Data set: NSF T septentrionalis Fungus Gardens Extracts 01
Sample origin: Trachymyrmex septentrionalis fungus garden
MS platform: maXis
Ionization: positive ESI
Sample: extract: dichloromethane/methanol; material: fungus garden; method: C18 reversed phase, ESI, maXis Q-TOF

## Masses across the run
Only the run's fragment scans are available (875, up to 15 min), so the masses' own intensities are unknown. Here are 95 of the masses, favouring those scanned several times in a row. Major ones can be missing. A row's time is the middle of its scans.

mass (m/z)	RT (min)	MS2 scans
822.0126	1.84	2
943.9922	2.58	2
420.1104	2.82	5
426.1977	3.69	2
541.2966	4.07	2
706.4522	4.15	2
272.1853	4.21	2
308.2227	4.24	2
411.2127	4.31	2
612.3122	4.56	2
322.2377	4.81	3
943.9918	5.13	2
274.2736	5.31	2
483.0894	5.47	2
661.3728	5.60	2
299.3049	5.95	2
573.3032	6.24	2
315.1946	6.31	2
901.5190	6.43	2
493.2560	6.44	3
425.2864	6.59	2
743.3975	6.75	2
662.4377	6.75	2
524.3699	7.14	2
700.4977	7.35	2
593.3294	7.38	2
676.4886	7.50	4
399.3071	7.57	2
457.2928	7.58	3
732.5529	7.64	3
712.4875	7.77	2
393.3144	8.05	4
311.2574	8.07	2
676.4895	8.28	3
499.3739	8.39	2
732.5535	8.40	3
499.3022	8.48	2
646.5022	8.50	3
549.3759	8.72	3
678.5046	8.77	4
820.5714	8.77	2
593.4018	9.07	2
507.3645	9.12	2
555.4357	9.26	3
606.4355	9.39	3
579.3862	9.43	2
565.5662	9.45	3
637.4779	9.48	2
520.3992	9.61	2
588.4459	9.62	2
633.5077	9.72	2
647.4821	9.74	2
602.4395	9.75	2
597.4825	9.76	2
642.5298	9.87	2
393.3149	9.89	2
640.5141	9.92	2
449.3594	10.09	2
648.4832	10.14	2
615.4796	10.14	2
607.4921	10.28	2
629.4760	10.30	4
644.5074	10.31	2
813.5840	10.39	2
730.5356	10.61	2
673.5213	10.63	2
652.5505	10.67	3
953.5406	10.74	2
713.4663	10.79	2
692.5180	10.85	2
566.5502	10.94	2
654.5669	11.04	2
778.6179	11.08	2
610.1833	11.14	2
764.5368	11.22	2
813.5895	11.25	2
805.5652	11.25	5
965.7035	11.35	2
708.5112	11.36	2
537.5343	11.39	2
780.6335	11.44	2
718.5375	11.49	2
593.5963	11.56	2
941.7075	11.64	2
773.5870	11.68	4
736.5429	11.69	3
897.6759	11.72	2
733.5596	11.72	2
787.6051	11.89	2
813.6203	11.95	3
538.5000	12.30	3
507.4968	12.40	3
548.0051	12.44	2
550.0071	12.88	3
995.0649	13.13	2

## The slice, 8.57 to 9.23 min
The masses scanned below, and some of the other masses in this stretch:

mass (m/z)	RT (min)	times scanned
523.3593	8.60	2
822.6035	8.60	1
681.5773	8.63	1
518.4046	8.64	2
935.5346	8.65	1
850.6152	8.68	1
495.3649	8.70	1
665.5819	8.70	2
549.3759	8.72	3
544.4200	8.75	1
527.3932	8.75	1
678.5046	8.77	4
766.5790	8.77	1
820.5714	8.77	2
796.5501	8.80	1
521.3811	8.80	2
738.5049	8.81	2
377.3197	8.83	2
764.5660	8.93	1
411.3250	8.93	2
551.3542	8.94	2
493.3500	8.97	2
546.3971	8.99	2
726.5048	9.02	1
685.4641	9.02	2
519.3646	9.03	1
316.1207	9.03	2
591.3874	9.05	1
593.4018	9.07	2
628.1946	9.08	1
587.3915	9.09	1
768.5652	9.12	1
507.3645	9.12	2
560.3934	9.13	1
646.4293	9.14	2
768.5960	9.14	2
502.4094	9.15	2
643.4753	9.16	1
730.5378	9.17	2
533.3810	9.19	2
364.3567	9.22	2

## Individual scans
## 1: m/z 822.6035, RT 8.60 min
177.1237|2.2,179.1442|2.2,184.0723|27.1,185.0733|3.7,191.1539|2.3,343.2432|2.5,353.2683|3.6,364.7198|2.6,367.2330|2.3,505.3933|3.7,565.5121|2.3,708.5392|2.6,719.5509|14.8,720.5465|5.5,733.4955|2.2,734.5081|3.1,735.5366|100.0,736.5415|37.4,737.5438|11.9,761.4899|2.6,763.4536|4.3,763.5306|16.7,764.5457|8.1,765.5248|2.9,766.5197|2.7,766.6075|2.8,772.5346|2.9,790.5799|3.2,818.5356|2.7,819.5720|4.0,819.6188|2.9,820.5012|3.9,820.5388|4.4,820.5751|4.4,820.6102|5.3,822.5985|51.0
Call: Ion formula probably C47H85NO8P+.
Annotated peaks: 184.0723: C5H15NO4P+; 719.5509: C46H73NO5+•; 720.5465: C46H75NO3P+; 735.5366: C46H74NO4P+•; 822.5985: C47H85NO8P+ (precursor)

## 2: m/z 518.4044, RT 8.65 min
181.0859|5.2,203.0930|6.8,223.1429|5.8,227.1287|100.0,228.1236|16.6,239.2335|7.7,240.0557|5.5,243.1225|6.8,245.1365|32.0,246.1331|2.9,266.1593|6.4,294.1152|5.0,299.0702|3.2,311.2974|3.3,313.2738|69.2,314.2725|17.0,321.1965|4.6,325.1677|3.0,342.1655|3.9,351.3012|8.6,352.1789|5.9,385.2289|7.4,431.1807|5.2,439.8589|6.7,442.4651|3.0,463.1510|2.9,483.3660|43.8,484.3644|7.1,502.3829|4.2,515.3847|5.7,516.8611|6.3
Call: Ion formula probably C28H56NO7+.
Annotated peaks: 181.0859: C10H13O3+; 227.1287: C12H19O4+; 228.1236: C11H18NO4+; 243.1225: C12H19O5+; 266.1593: C11H24NO6+; 313.2738: C19H37O3+; 483.3660: C28H51O6+ loss of H2O + NH3; 484.3644: C27H50NO6+

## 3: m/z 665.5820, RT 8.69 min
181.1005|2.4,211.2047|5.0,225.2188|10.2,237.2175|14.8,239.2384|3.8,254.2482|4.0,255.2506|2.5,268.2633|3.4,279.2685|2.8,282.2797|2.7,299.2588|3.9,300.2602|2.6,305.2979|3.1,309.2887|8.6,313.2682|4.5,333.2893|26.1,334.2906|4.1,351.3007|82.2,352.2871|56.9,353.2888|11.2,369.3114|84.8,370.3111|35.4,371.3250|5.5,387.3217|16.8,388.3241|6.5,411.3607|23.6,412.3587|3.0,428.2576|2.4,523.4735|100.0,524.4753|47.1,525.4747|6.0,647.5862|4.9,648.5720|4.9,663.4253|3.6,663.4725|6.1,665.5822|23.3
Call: Likely formula C40H76N2O5 ([M+H]+, ion C40H77N2O5+). Class: Carboxylic acids and derivatives.
Ranked candidates for C40H76N2O5 [M+H]+: CCCCCCCCCCCCCC(CC(=O)NC(CCCN)C(=O)O)OC(=O)CCCCCCCCCC1CC1CCCCCC (0.25); CCCCCCCCCC=CCCCCCCCC(=O)OC(CCCCCCCC)CCCCCCC(=O)NC(CCCN)C(=O)O (0.24); something else (0.51)
Annotated peaks: 211.2047: C14H27O+; 309.2887: C19H37N2O+; 333.2893: C21H37N2O+; 351.3007: C21H39N2O2+; 352.2871: C24H36N2+•; 369.3114: C21H41N2O3+; 371.3250: C21H43N2O3+; 387.3217: C21H43N2O4+; 523.4735: C33H63O4+; 665.5822: C40H77N2O5+ (precursor)

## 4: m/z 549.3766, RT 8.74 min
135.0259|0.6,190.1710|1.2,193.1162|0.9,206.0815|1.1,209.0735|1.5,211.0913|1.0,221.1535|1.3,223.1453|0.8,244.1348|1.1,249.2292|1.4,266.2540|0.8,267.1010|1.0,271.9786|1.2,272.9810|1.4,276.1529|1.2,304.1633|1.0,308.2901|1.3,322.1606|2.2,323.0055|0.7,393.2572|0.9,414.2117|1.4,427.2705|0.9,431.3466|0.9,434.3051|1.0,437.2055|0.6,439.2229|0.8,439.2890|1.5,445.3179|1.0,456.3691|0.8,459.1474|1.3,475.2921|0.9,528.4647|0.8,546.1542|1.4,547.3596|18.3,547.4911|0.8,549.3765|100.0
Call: Ion formula probably C30H54NaO7+. Another ion of the same compound would help confirm this.

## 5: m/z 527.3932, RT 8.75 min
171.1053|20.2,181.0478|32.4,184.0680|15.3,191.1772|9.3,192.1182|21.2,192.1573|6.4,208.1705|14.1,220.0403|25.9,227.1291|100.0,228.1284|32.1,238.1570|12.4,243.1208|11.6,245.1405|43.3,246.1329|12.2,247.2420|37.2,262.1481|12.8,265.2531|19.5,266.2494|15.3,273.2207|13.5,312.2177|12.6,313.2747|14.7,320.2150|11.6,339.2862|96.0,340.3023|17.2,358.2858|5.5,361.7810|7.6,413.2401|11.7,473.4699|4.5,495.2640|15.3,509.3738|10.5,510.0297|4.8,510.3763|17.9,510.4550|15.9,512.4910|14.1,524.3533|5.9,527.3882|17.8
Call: Composition C30H55O7+; not identified further. A better scan would help confirm this.

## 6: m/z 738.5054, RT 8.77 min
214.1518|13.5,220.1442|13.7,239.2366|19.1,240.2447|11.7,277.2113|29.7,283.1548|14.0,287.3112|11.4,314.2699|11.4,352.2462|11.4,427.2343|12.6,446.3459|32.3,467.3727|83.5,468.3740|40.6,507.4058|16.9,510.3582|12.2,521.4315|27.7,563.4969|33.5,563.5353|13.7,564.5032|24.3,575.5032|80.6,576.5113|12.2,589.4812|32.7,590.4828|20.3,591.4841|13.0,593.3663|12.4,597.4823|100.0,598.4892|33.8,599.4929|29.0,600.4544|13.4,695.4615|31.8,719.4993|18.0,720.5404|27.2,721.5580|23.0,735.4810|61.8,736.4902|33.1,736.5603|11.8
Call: Ion formula probably C41H73NO8P+.

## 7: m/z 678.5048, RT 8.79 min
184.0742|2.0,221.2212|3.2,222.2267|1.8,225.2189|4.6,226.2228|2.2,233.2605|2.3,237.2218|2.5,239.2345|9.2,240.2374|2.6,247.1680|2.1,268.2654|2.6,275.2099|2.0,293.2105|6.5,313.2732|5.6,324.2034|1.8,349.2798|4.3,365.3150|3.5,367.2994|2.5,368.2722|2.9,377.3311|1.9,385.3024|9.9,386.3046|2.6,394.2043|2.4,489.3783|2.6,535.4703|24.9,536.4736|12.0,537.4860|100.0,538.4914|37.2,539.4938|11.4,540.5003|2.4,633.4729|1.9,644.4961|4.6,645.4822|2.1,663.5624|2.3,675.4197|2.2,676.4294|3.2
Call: Fragments are those of a phosphatidylethanolamine. Mass fits PE 31:0, C36H72NO8P, as [M+H]+. Sum composition; the individual chains are not resolved.
Annotated peaks: 293.2105: C18H29O3+; 313.2732: C19H37O3+; 535.4703: C34H63O4+; 537.4860: C34H65O4+

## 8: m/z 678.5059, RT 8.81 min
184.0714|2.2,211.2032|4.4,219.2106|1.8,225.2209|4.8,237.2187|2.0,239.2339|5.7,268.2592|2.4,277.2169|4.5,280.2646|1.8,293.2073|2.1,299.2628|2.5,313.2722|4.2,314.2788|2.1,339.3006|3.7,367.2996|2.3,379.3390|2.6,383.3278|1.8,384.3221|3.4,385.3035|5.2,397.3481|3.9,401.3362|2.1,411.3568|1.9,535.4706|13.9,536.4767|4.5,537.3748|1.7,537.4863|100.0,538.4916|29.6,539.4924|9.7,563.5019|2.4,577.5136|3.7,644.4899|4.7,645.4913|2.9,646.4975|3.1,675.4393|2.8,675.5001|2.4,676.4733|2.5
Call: PE 31:0, C36H72NO8P, [M+H]+; phosphatidylethanolamine by its class-specific fragments.
Annotated peaks: 225.2209: C15H29O+; 277.2169: C18H29O2+; 313.2722: C19H37O3+; 535.4706: C34H63O4+; 537.4863: C34H65O4+

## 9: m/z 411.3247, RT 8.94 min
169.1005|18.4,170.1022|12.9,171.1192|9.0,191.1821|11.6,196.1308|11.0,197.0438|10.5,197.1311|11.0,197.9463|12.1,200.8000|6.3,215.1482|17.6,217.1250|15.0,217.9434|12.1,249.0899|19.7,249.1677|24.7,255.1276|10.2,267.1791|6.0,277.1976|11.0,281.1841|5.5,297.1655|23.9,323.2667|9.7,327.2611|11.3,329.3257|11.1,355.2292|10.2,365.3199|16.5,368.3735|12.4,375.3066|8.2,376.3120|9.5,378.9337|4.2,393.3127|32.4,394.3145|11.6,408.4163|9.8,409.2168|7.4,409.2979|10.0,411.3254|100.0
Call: Composition C28H43O2+; not identified further. Some main peaks are unassigned, so the spectrum may be mixed.

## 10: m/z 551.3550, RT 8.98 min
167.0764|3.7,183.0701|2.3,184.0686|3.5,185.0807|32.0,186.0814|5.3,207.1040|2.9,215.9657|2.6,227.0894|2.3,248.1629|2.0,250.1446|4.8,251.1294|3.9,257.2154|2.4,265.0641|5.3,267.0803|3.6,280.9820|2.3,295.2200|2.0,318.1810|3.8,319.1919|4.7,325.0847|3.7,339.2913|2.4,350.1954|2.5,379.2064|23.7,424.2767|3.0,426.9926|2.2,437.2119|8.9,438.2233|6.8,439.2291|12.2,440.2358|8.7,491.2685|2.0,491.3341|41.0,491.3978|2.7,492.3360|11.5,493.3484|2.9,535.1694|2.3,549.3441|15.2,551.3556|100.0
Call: Ion formula probably C29H52NaO8+. A better scan would help confirm this.
Annotated peaks: 185.0807: C9H13O4+; 227.0894: C9H16NaO5+; 438.2233: C21H35NaO8+•; 439.2291: C21H36NaO8+; 491.3341: C27H48NaO6+ loss of C2H4O2; 493.3484: C27H50NaO6+ loss of C2H2O2; 551.3556: C29H52NaO8+ (precursor)

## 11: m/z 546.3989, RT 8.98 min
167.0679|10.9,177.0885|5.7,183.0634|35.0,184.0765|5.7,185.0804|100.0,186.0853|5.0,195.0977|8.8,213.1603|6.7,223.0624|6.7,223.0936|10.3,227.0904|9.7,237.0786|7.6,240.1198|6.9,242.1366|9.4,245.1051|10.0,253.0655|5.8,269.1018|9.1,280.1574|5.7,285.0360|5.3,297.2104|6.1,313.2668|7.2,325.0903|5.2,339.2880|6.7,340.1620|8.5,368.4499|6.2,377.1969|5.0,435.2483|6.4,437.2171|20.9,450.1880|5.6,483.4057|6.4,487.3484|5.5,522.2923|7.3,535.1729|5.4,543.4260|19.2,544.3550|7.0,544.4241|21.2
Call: Ion formula probably C29H56NO8+. Another ion of the same compound would help confirm this.

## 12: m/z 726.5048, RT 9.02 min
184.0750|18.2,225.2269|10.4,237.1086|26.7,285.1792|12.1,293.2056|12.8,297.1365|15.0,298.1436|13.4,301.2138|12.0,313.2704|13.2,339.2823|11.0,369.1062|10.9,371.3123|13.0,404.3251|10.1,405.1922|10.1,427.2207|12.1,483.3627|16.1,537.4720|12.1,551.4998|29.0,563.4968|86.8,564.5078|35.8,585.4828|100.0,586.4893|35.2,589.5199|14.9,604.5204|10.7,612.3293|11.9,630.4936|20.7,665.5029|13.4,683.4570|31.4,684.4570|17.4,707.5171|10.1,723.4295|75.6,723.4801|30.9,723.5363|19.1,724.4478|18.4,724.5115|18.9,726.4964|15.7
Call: Ion formula probably C40H73NO8P+.

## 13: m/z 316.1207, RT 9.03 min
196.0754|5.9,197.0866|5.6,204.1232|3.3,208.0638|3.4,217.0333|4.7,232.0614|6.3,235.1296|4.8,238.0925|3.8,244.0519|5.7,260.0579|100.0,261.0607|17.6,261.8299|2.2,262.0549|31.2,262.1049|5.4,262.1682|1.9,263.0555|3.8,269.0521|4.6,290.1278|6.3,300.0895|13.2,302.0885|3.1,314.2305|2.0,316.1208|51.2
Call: Tentatively Bumetrizole, Cc1cc(-n2nc3ccc(Cl)cc3n2)c(O)c(C(C)(C)C)c1 (C17H18ClN3O, [M+H]+). A better scan would help confirm this.
Ranked candidates for C17H18ClN3O [M+H]+: Bumetrizole, Cc1cc(-n2nc3ccc(Cl)cc3n2)c(O)c(C(C)(C)C)c1 (0.58); something else (0.42)
Annotated peaks: 196.0754: C13H10NO+; 244.0519: C14H11ClNO+ loss of C3H8N2; 260.0579: C13H11ClN3O+ loss of C4H8; 300.0895: C16H15ClN3O+ loss of CH4; 316.1208: C17H19ClN3O+ (precursor)

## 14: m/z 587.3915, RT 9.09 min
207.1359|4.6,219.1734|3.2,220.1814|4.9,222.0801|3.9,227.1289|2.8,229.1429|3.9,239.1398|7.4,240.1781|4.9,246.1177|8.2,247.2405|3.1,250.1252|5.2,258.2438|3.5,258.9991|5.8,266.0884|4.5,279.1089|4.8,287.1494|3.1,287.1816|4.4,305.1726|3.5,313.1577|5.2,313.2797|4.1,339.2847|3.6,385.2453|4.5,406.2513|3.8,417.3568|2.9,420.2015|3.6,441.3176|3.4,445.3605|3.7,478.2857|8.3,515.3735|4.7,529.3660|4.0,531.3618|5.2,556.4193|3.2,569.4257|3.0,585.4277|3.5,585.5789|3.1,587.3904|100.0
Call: Ion formula probably C30H60KO8+. Another ion of the same compound would help confirm this.

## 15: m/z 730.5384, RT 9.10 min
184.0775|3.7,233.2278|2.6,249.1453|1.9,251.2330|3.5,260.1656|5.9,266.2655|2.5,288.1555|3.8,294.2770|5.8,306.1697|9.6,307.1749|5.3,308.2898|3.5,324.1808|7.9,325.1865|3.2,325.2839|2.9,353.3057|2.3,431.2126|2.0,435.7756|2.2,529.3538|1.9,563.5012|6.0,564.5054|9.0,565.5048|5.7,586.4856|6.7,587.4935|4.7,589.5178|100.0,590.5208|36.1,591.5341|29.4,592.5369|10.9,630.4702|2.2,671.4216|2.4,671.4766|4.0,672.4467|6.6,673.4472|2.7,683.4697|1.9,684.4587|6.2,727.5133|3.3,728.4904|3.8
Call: Lipid: PE 35:2 (C40H76NO8P, [M+H]+). Sum composition; the individual chains are not resolved.
Annotated peaks: 306.1697: C17H24NO4+; 324.1808: C17H26NO5+; 563.5012: C36H67O4+; 589.5178: C38H69O4+; 591.5341: C38H71O4+

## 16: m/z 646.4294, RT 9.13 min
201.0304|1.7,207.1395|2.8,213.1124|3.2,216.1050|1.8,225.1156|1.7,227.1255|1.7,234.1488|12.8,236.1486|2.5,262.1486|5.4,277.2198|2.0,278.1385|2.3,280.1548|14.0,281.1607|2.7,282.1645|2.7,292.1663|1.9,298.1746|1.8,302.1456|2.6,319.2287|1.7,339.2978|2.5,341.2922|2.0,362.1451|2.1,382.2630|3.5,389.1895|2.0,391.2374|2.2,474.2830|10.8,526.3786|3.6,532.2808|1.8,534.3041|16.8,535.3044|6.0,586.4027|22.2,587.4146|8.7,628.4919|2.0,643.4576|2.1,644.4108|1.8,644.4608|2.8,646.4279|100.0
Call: Likely formula C35H61NO8 ([M+Na]+, ion C35H61NNaO8+). A better scan would help confirm this.
Annotated peaks: 213.1124: C11H17O4+; 227.1255: C10H20NaO4+; 234.1488: C14H20NO2+; 236.1486: C10H22NO5+; 278.1385: C15H20NO4+; 280.1548: C15H22NO4+; 474.2830: C25H41NNaO6+; 534.3041: C27H45NNaO8+; 587.4146: C33H58NNaO6+•; 646.4279: C35H61NNaO8+ (precursor)

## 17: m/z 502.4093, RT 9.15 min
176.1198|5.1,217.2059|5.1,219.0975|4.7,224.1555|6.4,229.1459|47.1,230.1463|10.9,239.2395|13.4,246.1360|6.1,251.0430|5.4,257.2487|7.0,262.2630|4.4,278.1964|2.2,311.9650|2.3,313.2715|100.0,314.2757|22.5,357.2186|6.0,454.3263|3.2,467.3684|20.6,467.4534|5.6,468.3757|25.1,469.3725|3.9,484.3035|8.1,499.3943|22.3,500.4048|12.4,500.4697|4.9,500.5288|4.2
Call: Ion formula probably C28H56NO6+. A better scan would help confirm this.

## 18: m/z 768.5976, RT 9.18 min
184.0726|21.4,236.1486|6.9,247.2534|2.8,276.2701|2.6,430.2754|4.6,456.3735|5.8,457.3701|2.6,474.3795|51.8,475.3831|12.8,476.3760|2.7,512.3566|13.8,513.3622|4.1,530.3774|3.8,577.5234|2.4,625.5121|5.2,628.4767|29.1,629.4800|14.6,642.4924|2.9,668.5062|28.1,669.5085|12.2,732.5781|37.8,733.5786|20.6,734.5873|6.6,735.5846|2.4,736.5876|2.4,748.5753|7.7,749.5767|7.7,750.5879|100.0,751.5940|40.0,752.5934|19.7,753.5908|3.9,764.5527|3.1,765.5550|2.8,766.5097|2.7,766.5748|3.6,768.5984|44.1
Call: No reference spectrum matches. No formula scored well. Neutral losses: H2O to 750.5879, 2 H2O to 732.5781.

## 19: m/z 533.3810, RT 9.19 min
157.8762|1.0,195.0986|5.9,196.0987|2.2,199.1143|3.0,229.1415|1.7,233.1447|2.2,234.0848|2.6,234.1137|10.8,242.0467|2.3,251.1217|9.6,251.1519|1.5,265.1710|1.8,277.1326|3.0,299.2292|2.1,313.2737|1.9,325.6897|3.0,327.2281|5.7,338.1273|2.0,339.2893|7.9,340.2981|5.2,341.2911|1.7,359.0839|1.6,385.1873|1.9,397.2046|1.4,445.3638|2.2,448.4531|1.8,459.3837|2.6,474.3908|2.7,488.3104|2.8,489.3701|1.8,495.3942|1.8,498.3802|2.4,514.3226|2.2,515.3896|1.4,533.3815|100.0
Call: Ion formula probably C30H54NaO6+. Another ion of the same compound would help confirm this.

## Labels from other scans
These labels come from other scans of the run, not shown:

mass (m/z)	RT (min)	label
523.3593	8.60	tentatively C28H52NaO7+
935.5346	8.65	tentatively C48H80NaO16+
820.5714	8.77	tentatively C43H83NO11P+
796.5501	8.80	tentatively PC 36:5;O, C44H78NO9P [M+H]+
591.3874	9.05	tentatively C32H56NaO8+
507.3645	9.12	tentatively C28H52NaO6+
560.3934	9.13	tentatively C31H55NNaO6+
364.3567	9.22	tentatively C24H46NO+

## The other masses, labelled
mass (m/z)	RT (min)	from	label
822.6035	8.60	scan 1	tentatively C47H85NO8P+
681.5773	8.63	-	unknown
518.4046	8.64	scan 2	tentatively C28H56NO7+
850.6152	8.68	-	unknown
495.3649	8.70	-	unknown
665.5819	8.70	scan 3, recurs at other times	probably C40H76N2O5 [M+H]+ (perhaps background, or a peak's tail)
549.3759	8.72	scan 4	tentatively C30H54NaO7+
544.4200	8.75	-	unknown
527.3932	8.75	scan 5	probably C30H55O7+
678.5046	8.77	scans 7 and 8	PE 31:0, C36H72NO8P [M+H]+
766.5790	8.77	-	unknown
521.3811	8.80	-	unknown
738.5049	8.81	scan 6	tentatively C41H73NO8P+
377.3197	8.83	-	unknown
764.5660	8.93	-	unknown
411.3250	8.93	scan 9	probably C28H43O2+ (the spectrum may be mixed)
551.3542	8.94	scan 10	tentatively C29H52NaO8+
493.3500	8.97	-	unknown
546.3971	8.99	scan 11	tentatively C29H56NO8+
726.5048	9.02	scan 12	tentatively C40H73NO8P+
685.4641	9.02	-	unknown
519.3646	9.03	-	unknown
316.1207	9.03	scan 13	tentatively Bumetrizole, C17H18ClN3O [M+H]+, usually a lab contaminant
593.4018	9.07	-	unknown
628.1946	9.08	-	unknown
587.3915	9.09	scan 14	tentatively C30H60KO8+
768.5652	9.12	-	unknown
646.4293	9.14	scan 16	probably C35H61NO8 [M+Na]+
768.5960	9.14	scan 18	unknown
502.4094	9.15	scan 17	tentatively C28H56NO6+
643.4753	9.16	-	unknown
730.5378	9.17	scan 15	PE 35:2, C40H76NO8P [M+H]+
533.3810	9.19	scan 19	tentatively C30H54NaO6+